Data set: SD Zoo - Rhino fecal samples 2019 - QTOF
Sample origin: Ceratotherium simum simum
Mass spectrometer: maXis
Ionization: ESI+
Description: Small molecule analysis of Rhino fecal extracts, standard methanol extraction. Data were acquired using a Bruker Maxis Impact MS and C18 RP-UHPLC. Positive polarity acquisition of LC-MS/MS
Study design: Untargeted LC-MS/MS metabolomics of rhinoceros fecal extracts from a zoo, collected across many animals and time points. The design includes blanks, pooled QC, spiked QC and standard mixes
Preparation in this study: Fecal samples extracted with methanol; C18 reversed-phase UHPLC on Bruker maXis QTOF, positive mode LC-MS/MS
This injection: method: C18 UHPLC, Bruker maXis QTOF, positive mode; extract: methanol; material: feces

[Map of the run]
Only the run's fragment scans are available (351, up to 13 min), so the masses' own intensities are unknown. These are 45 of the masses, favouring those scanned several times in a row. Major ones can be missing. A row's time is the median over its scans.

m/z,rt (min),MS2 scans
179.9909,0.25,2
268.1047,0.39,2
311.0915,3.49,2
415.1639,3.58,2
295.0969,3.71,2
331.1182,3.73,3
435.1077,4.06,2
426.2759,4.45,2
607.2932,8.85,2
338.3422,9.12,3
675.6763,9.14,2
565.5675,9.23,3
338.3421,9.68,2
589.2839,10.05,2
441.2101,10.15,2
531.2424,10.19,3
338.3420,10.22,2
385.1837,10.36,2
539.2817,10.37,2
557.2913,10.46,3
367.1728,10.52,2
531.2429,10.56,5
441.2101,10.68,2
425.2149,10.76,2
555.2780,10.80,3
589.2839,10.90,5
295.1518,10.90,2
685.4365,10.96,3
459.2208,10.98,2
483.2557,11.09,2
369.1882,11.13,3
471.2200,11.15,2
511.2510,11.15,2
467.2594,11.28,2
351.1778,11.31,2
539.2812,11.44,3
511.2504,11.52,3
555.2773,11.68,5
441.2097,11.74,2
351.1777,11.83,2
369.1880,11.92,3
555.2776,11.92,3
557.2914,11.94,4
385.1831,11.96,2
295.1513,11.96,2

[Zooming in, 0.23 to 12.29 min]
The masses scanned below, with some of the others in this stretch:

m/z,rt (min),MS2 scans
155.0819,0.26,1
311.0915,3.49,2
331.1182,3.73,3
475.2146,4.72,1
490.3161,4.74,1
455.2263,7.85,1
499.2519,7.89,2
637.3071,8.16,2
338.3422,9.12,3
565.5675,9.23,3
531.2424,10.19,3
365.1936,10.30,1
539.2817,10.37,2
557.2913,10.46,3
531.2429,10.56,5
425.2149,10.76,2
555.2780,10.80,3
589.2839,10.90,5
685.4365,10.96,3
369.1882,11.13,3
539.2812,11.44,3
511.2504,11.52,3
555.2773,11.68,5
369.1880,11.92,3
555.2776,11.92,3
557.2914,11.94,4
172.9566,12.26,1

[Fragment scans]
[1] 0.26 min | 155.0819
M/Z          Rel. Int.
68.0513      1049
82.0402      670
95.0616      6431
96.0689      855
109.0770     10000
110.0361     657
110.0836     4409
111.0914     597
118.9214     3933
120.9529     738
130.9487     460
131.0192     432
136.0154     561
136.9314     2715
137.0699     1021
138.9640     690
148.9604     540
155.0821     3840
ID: Likely formula C7H10N2O2 ([M+H]+, ion C7H11N2O2+). A better scan would help confirm this. Estimated probability 0.80.
Structure candidates for C7H10N2O2 [M+H]+, most likely first: 0.14 3-(3-methylimidazol-4-yl)propanoic acid, Cn1cncc1CCC(=O)O; 0.86 other
Peak formulas, by exact mass: m/z 95.0616 C5H7N2+ loss of C2H4O2; m/z 109.0770 C6H9N2+ loss of CH2O2; m/z 111.0914 C6H11N2+ loss of CO2; m/z 155.0821 C7H11N2O2+ (precursor)

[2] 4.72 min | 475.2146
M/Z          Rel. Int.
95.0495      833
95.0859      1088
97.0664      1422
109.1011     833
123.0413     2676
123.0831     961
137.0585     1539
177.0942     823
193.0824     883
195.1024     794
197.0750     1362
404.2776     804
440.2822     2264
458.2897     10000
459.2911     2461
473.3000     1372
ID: By mass alone: 97.0664 C6H9O+, 95.0859 C7H11+.

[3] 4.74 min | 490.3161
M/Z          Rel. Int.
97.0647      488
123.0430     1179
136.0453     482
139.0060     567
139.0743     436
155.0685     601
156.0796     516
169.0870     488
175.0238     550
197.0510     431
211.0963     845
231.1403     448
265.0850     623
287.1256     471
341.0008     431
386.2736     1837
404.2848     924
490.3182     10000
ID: Best ion formula, uncertain: C28H44NO6+. A better scan would help confirm this. Estimated probability 0.68.
Peak formulas, by exact mass: m/z 97.0647 C6H9O+; m/z 169.0870 C9H13O3+; m/z 175.0238 C6H7O6+; m/z 211.0963 C11H15O4+; m/z 231.1403 C15H19O2+; m/z 386.2736 C24H36NO3+; m/z 404.2848 C24H38NO4+ loss of C4H6O2; m/z 490.3182 C28H44NO6+ (precursor)

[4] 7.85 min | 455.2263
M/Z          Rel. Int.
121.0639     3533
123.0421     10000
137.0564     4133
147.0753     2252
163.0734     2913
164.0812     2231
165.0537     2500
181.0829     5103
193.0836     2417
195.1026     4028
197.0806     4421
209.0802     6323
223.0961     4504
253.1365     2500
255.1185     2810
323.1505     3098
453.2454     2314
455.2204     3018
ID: Best ion formula, uncertain: C23H35O9+. Some main peaks are unassigned, so the spectrum may be mixed.

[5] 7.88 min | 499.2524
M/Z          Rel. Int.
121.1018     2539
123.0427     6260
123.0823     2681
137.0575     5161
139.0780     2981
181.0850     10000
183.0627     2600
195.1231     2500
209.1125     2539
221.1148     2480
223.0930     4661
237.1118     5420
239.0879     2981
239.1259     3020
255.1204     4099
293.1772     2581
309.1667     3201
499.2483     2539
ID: By mass alone: 123.0823 C8H11O+, 121.1018 C9H13+.

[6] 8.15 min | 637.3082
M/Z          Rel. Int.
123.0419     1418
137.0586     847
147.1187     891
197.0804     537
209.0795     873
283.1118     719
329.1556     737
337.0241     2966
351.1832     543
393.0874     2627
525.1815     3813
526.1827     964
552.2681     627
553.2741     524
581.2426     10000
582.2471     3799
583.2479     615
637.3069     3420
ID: Best ion formula, uncertain: C33H51O8P2+. Estimated probability 0.58.
Structure candidates for C33H50O8P2 [M+H]+, most likely first: 0.47 CC(C)(C)c1ccc(OP2(=O)OCC3(CO2)COP(=O)(Oc2ccc(C(C)(C)C)cc2C(C)(C)C)OC3)c(C(C)(C)C)c1; 0.53 other
Peak formulas, by exact mass: m/z 147.1187 C11H15+; m/z 393.0874 C15H23O8P2+; m/z 525.1815 C25H35O8P2+; m/z 581.2426 C29H43O8P2+ loss of C4H8; m/z 637.3069 C33H51O8P2+ (precursor)

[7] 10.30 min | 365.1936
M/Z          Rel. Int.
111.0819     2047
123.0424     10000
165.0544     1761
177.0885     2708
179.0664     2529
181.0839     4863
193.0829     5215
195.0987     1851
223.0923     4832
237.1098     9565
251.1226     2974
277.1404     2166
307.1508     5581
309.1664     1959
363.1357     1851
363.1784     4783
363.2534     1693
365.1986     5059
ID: Best ion formula, uncertain: C18H30NaO6+. The call may need more than this one scan. Estimated probability 0.61.
Peak formulas, by exact mass: m/z 111.0819 C7H11O+; m/z 277.1404 C14H22NaO4+ loss of C4H8O2; m/z 307.1508 C15H24NaO5+ loss of C3H6O; m/z 365.1986 C18H30NaO6+ (precursor)

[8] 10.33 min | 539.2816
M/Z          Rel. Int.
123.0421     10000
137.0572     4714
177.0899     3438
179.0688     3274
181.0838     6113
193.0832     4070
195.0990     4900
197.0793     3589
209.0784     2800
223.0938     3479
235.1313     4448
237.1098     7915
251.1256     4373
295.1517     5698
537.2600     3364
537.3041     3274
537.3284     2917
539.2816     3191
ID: Formula candidates: C26H44NaO10+ 0.09.

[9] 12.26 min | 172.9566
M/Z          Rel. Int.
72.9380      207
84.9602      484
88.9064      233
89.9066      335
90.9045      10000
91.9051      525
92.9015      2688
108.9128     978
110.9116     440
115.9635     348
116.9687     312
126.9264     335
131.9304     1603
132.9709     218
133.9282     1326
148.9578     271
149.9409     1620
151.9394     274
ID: Reads as inorganic or metal-containing ion. Estimated probability 0.80.

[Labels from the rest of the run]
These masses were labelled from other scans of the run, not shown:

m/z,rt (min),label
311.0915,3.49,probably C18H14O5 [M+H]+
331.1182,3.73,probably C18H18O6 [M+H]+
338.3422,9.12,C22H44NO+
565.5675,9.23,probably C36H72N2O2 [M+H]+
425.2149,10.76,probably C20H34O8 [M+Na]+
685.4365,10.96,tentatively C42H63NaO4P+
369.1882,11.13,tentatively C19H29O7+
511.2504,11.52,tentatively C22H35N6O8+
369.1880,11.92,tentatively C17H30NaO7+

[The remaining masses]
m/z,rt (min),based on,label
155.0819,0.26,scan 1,probably C7H10N2O2 [M+H]+
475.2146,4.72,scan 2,unknown
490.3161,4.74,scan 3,tentatively C28H44NO6+
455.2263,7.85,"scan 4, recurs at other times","tentatively C23H35O9+ (the spectrum may be mixed) (perhaps background, or a peak's tail)"
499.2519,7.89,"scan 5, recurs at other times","unknown (perhaps background, or a peak's tail)"
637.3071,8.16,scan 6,tentatively C33H51O8P2+
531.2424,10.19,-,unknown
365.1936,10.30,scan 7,tentatively C18H30NaO6+
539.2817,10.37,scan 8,unknown
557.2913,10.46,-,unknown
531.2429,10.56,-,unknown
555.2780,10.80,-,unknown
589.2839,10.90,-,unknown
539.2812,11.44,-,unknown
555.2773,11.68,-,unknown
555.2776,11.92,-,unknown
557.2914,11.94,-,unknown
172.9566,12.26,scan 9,probably an inorganic or metal-containing ion